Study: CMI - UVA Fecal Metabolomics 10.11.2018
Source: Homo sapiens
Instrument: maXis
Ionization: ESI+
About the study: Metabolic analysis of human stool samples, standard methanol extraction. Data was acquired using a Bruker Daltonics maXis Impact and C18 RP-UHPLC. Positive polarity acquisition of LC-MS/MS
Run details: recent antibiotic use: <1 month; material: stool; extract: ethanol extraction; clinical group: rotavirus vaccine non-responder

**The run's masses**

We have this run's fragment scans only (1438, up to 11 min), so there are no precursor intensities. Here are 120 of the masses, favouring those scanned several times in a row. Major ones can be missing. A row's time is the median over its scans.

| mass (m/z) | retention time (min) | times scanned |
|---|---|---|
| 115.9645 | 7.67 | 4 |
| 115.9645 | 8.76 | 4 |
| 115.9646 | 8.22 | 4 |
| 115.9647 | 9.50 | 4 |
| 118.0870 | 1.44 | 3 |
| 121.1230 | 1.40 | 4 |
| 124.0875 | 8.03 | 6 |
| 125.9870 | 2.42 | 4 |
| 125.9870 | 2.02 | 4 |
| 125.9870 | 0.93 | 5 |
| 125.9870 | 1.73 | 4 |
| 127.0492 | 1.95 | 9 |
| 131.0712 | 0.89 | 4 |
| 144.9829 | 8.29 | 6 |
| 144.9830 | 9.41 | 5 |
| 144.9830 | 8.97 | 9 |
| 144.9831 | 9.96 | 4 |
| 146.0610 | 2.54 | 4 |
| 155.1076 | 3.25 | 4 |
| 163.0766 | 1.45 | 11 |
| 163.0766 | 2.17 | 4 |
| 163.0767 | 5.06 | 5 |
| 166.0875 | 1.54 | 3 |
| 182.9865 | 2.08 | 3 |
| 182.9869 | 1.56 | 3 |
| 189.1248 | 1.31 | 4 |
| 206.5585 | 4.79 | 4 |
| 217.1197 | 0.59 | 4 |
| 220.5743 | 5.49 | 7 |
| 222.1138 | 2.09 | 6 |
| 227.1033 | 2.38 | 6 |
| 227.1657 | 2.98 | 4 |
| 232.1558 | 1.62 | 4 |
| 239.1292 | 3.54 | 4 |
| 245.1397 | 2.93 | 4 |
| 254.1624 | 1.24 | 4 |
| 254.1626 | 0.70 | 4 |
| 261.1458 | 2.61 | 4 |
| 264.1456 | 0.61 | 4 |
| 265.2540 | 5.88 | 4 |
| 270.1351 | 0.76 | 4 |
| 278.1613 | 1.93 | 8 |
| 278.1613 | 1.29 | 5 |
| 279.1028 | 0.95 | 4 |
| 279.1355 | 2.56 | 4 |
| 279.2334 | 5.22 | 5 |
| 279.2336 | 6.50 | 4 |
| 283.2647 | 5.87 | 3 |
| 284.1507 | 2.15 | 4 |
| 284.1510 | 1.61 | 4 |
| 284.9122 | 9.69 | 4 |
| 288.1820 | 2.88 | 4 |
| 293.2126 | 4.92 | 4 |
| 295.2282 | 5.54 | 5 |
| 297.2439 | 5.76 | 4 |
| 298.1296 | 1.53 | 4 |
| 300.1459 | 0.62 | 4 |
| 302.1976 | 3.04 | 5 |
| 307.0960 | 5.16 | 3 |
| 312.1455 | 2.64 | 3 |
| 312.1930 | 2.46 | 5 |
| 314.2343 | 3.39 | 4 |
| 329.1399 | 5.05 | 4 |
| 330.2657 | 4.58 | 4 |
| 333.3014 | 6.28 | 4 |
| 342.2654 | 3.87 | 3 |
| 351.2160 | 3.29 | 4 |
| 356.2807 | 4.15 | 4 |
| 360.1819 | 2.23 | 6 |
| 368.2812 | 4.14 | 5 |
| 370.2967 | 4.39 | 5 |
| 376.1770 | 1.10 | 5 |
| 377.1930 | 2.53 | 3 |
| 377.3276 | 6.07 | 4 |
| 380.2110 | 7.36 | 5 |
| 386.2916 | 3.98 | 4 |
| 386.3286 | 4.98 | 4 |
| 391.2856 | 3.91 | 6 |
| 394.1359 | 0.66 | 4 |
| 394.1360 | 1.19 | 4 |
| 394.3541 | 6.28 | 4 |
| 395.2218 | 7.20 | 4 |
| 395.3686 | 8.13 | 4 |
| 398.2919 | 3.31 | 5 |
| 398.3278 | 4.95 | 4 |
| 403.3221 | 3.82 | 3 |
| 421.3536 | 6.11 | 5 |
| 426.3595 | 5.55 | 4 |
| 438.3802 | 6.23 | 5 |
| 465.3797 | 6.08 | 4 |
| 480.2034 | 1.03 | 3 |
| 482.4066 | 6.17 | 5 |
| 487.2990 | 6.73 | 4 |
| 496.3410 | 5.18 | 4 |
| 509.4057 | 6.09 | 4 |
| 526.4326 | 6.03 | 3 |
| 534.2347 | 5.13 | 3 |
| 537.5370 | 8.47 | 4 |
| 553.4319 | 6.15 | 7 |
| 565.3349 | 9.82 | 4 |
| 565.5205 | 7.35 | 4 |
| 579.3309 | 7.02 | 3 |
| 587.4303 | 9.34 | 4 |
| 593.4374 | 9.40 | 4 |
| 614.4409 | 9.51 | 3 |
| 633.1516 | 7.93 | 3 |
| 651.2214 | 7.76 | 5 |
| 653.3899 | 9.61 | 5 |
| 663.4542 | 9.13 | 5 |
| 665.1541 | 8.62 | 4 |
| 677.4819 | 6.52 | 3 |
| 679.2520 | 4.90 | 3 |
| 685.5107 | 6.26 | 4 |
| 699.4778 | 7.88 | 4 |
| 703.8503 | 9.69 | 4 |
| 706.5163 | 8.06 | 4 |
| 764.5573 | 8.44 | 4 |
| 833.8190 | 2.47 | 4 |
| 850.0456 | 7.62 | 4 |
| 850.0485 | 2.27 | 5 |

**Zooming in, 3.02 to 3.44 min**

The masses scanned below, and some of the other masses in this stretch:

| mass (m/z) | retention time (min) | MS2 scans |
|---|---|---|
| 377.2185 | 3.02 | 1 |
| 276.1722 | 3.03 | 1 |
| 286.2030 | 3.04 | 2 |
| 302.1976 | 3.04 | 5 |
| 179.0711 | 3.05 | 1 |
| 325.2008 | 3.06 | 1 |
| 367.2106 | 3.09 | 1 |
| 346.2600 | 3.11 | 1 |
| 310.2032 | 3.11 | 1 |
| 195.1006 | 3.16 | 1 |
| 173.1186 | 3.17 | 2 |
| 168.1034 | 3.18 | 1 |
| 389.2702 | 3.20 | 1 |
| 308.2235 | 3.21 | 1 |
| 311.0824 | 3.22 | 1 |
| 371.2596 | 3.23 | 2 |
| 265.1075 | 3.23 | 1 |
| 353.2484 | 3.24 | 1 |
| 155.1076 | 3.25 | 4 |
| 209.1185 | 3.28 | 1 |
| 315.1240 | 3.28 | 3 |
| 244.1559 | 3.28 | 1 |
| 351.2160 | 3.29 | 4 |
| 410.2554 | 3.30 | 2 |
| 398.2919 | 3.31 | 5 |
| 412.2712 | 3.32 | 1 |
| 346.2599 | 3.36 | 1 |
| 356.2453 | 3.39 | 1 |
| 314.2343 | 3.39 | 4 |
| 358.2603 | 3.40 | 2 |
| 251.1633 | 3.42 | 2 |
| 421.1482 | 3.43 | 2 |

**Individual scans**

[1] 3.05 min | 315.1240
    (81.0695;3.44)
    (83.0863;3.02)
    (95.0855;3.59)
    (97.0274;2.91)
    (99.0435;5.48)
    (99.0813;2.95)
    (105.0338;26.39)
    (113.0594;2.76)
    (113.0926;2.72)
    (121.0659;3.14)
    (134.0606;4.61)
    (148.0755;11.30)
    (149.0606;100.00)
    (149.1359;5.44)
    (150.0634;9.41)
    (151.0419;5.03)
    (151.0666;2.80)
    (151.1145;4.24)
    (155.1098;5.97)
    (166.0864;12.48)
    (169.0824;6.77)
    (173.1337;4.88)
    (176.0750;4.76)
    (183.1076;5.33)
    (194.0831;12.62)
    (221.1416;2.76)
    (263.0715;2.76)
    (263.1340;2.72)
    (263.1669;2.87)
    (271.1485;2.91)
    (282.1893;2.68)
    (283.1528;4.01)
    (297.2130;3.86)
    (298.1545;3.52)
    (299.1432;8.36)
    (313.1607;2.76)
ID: [M+H]+ of C18H18O5; best candidate, uncertain: Diethylene glycol dibenzoate, O=C(OCCOCCOC(=O)c1ccccc1)c1ccccc1. Confidence 0.58.
Ranked candidates for C18H18O5 [M+H]+:
  Diethylene glycol dibenzoate, O=C(OCCOCCOC(=O)c1ccccc1)c1ccccc1 58%
  something else 42%
Annotated peaks:
  99.0435 = C5H7O2+
  105.0338 = C7H5O+
  149.0606 = C9H9O2+ (loss of C9H10O3)

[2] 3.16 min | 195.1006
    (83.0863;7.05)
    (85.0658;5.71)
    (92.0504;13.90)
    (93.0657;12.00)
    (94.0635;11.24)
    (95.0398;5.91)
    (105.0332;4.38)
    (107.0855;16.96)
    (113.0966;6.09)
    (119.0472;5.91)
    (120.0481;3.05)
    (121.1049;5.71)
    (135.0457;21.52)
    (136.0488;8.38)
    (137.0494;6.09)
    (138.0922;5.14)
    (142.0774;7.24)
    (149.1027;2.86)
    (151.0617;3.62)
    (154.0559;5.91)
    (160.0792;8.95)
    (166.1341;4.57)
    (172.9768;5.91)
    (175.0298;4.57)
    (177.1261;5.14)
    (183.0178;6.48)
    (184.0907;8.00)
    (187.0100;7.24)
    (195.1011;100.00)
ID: Ion formula probably C9H16NaO3+. This scan alone may not settle the call.

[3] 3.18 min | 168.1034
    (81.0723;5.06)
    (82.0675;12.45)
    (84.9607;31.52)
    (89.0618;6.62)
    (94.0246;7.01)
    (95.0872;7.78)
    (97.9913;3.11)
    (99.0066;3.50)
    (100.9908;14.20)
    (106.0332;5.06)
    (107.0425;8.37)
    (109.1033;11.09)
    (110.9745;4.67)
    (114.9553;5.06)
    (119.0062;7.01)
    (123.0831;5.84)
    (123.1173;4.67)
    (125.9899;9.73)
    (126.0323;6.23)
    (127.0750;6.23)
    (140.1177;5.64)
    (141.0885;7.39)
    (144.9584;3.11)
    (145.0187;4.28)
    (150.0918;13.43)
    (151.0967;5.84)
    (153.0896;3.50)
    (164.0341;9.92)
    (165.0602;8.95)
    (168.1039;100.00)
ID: Likely formula C9H13NO2 ([M+H]+, ion C9H14NO2+).

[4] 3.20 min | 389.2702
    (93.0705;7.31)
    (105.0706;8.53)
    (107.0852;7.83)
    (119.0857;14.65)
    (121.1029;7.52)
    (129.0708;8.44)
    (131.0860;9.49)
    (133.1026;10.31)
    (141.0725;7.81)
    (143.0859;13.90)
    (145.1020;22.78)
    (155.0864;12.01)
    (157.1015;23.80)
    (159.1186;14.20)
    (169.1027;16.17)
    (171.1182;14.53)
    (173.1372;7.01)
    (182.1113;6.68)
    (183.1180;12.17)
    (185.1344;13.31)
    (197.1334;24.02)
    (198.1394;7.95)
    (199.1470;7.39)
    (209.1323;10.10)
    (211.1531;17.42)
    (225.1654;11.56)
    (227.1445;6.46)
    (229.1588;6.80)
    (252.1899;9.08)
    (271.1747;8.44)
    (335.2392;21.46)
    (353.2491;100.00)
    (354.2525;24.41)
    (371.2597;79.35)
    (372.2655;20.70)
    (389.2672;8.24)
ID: The ion is C24H37O4+. Confidence 1.00.
Annotated peaks:
  93.0705 = C7H9+
  105.0706 = C8H9+
  107.0852 = C8H11+
  119.0857 = C9H11+
  121.1029 = C9H13+
  129.0708 = C10H9+
  131.0860 = C10H11+
  133.1026 = C10H13+
  143.0859 = C11H11+
  145.1020 = C11H13+
  155.0864 = C12H11+
  157.1015 = C12H13+
  159.1186 = C12H15+
  169.1027 = C13H13+
  171.1182 = C13H15+
  183.1180 = C14H15+
  185.1344 = C14H17+
  197.1334 = C15H17+ (loss of C9H20O4)
  209.1323 = C16H17+
  225.1654 = C17H21+ (loss of C7H16O4)
  227.1445 = C16H19O+ (loss of C8H18O3)
  229.1588 = C16H21O+ (loss of C8H16O3)
  335.2392 = C24H31O+ (loss of 3 H2O)
  353.2491 = C24H33O2+ (loss of 2 H2O)
  371.2597 = C24H35O3+ (loss of H2O)
  389.2672 = precursor

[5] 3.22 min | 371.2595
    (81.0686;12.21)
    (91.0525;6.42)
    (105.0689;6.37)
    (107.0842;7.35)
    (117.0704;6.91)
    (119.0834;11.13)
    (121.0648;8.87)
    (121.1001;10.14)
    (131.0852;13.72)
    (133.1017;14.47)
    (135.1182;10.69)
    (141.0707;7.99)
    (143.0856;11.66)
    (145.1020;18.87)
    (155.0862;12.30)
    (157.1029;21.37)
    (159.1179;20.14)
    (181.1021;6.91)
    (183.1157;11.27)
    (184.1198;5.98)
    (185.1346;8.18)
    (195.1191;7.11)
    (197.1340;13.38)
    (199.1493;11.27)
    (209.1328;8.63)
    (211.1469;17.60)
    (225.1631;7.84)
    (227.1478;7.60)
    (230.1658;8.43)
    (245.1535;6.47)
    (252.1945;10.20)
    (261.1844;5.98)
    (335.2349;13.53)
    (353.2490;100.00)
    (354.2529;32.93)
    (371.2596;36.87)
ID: The ion is C24H35O3+. Confidence 1.00.
Annotated peaks:
  117.0704 = C9H9+
  121.0648 = C8H9O+
  131.0852 = C10H11+
  133.1017 = C10H13+
  135.1182 = C10H15+
  141.0707 = C11H9+
  143.0856 = C11H11+
  145.1020 = C11H13+
  155.0862 = C12H11+
  157.1029 = C12H13+
  159.1179 = C12H15+
  181.1021 = C14H13+ (loss of C10H22O3)
  185.1346 = C14H17+ (loss of C10H18O3)
  195.1191 = C15H15+ (loss of C9H20O3)
  197.1340 = C15H17+ (loss of C9H18O3)
  199.1493 = C15H19+ (loss of C9H16O3)
  209.1328 = C16H17+ (loss of C8H18O3)
  245.1535 = C16H21O2+ (loss of C8H14O)
  353.2490 = C24H33O2+ (loss of H2O)
  371.2596 = precursor

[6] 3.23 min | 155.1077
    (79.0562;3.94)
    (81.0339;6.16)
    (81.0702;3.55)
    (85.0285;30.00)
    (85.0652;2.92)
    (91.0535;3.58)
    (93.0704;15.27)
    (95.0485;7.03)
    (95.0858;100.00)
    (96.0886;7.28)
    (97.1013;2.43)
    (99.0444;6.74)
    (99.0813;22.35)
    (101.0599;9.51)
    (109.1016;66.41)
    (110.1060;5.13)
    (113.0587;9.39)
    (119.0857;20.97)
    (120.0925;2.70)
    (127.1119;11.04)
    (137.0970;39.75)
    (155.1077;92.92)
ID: The ion is C9H15O2+. Confidence 1.00.
Annotated peaks:
  81.0339 = C5H5O+ (loss of C4H10O)
  85.0285 = C4H5O2+ (loss of C5H10)
  93.0704 = C7H9+ (loss of C2H6O2)
  95.0858 = C7H11+ (loss of C2H4O2)
  99.0444 = C5H7O2+ (loss of C4H8)
  99.0813 = C6H11O+ (loss of C3H4O)
  101.0599 = C5H9O2+ (loss of C4H6)
  109.1016 = C8H13+ (loss of CH2O2)
  119.0857 = C9H11+ (loss of 2 H2O)
  127.1119 = C8H15O+ (loss of CO)
  137.0970 = C9H13O+ (loss of H2O)
  155.1077 = precursor

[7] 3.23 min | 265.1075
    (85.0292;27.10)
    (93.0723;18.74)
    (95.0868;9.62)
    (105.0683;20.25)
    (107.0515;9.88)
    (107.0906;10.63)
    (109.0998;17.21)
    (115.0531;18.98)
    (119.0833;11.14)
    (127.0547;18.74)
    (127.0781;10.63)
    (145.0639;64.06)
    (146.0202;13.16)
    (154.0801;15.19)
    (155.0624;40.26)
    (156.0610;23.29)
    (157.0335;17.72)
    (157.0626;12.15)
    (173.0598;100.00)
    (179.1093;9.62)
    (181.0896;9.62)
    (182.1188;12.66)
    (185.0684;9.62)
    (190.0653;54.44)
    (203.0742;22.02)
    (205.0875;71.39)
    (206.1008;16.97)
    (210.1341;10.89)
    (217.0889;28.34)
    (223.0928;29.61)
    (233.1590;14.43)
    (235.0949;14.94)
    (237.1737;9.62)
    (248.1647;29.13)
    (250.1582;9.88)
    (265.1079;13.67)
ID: The ion is C14H17O5+. This scan alone may not settle the call. Much of the strong signal is not assigned to this ion.

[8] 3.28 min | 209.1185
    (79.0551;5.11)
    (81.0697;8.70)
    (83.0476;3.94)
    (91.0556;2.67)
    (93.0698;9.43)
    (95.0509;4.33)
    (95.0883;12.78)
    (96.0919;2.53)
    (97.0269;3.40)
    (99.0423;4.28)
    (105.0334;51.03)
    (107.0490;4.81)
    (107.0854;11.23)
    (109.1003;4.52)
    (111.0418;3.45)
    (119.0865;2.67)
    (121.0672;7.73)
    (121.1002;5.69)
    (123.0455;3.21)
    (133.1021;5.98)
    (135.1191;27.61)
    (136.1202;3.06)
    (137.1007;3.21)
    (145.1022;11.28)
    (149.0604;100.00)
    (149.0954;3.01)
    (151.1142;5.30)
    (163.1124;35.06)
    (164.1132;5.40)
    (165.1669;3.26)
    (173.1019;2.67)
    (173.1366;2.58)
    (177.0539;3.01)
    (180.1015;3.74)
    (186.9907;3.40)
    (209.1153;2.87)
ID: Likely formula C12H16O3 ([M+H]+, ion C12H17O3+). Confidence 0.95.
Annotated peaks:
  79.0551 = C6H7+ (loss of C6H10O3)
  81.0697 = C6H9+ (loss of C6H8O3)
  93.0698 = C7H9+ (loss of C5H8O3)
  105.0334 = C7H5O+ (loss of C5H12O2)
  107.0490 = C7H7O+ (loss of C5H10O2)
  107.0854 = C8H11+ (loss of C4H6O3)
  133.1021 = C10H13+ (loss of C2H4O3)
  145.1022 = C11H13+ (loss of CH2O2 + H2O)
  149.0604 = C9H9O2+ (loss of C3H8O)
  163.1124 = C11H15O+ (loss of CH2O2)

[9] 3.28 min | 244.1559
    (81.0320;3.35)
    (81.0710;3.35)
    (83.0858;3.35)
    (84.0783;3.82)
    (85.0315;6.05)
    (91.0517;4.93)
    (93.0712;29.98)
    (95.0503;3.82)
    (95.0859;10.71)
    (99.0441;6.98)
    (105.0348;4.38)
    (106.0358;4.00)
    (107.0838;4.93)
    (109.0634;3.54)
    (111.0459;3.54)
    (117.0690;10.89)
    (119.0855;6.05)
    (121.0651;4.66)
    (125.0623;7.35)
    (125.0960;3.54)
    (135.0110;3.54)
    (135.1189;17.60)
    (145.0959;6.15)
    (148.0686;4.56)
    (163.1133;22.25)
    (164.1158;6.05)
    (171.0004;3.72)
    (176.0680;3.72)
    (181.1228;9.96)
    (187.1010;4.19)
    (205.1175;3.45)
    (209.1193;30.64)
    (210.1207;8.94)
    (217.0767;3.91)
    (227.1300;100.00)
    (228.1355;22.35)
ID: Likely formula C12H18O4 ([M+NH4]+, ion C12H22NO4+). Confidence 0.95.
Annotated peaks:
  93.0712 = C7H9+ (loss of C5H13NO4)
  95.0859 = C7H11+ (loss of C5H11NO4)
  99.0441 = C5H7O2+ (loss of C7H15NO2)
  105.0348 = C7H5O+
  119.0855 = C9H11+
  121.0651 = C8H9O+
  163.1133 = C11H15O+
  181.1228 = C11H17O2+ (loss of CH5NO2)
  209.1193 = C12H17O3+ (loss of H2O + NH3)
  227.1300 = C12H19O4+ (loss of NH3)

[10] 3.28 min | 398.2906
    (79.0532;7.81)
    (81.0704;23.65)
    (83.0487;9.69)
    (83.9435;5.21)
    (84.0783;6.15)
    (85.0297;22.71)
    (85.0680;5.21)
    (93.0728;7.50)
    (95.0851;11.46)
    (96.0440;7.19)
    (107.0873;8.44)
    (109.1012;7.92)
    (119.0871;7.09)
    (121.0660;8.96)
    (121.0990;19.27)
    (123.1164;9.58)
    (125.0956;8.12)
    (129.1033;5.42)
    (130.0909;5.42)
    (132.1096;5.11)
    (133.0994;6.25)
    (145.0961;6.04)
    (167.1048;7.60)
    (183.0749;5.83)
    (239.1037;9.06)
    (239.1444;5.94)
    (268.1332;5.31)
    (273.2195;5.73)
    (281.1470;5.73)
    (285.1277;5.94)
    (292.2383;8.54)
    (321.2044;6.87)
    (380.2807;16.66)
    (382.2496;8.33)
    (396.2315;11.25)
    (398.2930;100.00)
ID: Ion formula probably C22H40NO5+.

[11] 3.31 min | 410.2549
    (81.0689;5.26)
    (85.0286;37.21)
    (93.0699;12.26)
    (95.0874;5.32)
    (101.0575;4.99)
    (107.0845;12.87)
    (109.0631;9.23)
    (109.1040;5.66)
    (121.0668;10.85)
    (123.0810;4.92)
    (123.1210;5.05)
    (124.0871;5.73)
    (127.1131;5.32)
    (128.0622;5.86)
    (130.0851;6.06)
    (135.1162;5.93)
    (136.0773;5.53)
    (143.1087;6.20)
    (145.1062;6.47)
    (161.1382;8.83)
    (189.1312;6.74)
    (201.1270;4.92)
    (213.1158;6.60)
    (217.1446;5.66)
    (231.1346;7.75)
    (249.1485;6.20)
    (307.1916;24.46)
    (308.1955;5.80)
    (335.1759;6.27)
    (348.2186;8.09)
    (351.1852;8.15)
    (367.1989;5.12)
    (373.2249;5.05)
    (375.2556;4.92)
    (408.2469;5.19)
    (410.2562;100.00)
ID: Ion formula probably C22H36NO6+.

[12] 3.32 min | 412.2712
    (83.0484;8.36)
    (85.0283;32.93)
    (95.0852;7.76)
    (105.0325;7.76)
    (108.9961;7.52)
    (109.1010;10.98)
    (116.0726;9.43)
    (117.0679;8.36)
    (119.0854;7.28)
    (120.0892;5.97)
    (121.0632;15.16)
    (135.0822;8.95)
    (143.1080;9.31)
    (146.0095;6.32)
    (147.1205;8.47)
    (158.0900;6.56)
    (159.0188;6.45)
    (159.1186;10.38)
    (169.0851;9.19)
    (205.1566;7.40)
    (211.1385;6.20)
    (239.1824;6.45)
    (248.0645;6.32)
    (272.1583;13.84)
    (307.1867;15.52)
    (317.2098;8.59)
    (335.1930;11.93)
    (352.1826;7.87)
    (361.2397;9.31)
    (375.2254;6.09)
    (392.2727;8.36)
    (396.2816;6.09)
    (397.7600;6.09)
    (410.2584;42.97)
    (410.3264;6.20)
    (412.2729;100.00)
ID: Ion formula probably C22H38NO6+.

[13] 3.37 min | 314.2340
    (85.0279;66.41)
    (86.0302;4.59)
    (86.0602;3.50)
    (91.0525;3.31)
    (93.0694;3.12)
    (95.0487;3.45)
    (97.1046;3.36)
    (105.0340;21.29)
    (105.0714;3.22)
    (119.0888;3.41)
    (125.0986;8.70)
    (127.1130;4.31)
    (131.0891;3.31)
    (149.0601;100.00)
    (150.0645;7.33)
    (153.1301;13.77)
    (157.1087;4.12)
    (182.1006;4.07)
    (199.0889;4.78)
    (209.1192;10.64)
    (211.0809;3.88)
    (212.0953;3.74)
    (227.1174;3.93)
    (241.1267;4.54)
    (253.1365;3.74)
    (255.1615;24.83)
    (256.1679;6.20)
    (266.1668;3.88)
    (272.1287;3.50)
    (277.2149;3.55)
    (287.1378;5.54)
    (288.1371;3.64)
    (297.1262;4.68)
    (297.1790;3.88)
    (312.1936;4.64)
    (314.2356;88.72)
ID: The ion is C17H32NO4+. Confidence 0.99. Likely class: Fatty Acyls.
Annotated peaks:
  85.0279 = C4H5O2+
  105.0340 = C7H5O+
  127.1130 = C8H15O+ (loss of C9H17NO3)
  149.0601 = C9H9O2+
  255.1615 = C14H23O4+ (loss of C3H9N)
  314.2356 = precursor

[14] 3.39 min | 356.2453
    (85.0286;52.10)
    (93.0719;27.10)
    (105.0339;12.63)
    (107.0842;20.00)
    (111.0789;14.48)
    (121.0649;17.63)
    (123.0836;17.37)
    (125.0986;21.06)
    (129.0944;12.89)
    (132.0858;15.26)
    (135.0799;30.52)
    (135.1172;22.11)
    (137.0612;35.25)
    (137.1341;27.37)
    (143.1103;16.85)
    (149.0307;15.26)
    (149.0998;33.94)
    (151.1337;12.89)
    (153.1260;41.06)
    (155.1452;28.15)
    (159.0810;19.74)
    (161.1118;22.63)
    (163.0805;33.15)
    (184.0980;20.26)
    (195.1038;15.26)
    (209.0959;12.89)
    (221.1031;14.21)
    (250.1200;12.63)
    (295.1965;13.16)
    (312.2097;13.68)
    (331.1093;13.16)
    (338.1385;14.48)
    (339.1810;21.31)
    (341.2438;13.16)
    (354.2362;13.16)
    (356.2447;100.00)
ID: Ion formula probably C19H34NO5+.

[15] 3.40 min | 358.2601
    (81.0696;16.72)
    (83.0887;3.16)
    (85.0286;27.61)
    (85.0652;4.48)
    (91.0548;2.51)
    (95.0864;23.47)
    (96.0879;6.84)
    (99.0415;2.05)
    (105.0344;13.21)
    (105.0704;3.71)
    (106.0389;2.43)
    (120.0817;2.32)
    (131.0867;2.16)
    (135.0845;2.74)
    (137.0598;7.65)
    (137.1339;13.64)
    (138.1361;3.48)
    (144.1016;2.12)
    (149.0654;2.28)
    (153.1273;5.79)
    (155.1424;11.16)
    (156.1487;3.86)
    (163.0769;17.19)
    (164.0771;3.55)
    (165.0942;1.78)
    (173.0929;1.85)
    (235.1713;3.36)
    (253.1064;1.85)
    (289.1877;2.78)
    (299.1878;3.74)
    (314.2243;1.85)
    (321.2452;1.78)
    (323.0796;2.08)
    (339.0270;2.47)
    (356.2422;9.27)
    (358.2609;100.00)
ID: Level 3: CAR 12:1;O | C19H35NO5 | [M+H]+.
Annotated peaks:
  81.0696 = C6H9+
  85.0286 = C4H5O2+
  85.0652 = C5H9O+
  91.0548 = C7H7+
  95.0864 = C7H11+
  105.0344 = C7H5O+
  105.0704 = C8H9+
  120.0817 = C8H10N+
  131.0867 = C10H11+
  137.0598 = C8H9O2+
  137.1339 = C10H17+
  144.1016 = C7H14NO2+
  153.1273 = C10H17O+
  163.0769 = C10H11O2+
  299.1878 = C16H27O5+ (loss of C3H9N)
  358.2609 = precursor

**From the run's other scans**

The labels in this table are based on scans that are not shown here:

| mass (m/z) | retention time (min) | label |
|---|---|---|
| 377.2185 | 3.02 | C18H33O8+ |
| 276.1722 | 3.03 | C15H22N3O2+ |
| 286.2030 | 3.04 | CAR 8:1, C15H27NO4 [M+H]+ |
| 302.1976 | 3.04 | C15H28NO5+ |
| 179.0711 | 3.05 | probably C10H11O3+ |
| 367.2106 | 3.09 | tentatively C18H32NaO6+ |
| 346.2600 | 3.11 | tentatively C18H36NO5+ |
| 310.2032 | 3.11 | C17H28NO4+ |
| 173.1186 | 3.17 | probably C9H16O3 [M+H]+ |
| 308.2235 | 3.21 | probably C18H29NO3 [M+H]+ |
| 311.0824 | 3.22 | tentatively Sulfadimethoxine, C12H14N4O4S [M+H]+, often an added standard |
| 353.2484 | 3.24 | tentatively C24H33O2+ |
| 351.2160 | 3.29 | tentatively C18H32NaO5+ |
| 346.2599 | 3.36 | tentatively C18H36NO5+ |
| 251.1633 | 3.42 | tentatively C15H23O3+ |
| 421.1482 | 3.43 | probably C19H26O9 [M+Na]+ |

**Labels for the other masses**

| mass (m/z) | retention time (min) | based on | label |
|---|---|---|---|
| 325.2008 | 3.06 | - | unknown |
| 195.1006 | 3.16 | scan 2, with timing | probably [M+Na]+ of the molecule that gives 173.1186 (C9H16O3) |
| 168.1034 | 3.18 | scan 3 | probably C9H13NO2 [M+H]+ |
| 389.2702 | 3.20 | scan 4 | C24H37O4+ |
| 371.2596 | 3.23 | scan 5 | C24H35O3+ |
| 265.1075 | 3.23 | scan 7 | probably C14H17O5+ (the spectrum may be mixed) |
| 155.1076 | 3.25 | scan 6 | C9H15O2+ |
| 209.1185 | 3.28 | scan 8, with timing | probably [M+H-H2O]+ of the molecule that gives 244.1559 (C12H18O4) |
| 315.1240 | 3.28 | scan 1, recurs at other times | tentatively Diethylene glycol dibenzoate, C18H18O5 [M+H]+, usually a lab contaminant (perhaps background, or a peak's tail) |
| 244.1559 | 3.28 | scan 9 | probably C12H18O4 [M+NH4]+ |
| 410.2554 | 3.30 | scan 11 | tentatively C22H36NO6+ |
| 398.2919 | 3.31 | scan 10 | tentatively C22H40NO5+ |
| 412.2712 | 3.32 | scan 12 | tentatively C22H38NO6+ |
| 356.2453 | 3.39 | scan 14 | tentatively C19H34NO5+ |
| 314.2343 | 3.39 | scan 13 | C17H32NO4+ |
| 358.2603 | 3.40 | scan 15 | CAR 12:1;O, C19H35NO5 [M+H]+ |

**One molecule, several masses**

- At 3.17 min, 2 masses probably come from one molecule, C9H16O3: 173.1186 [M+H]+ and 195.1006 [M+Na]+.
- At 3.28 min, 2 masses probably come from one molecule, C12H18O4: 244.1559 [M+NH4]+ and 209.1185 [M+H-H2O]+.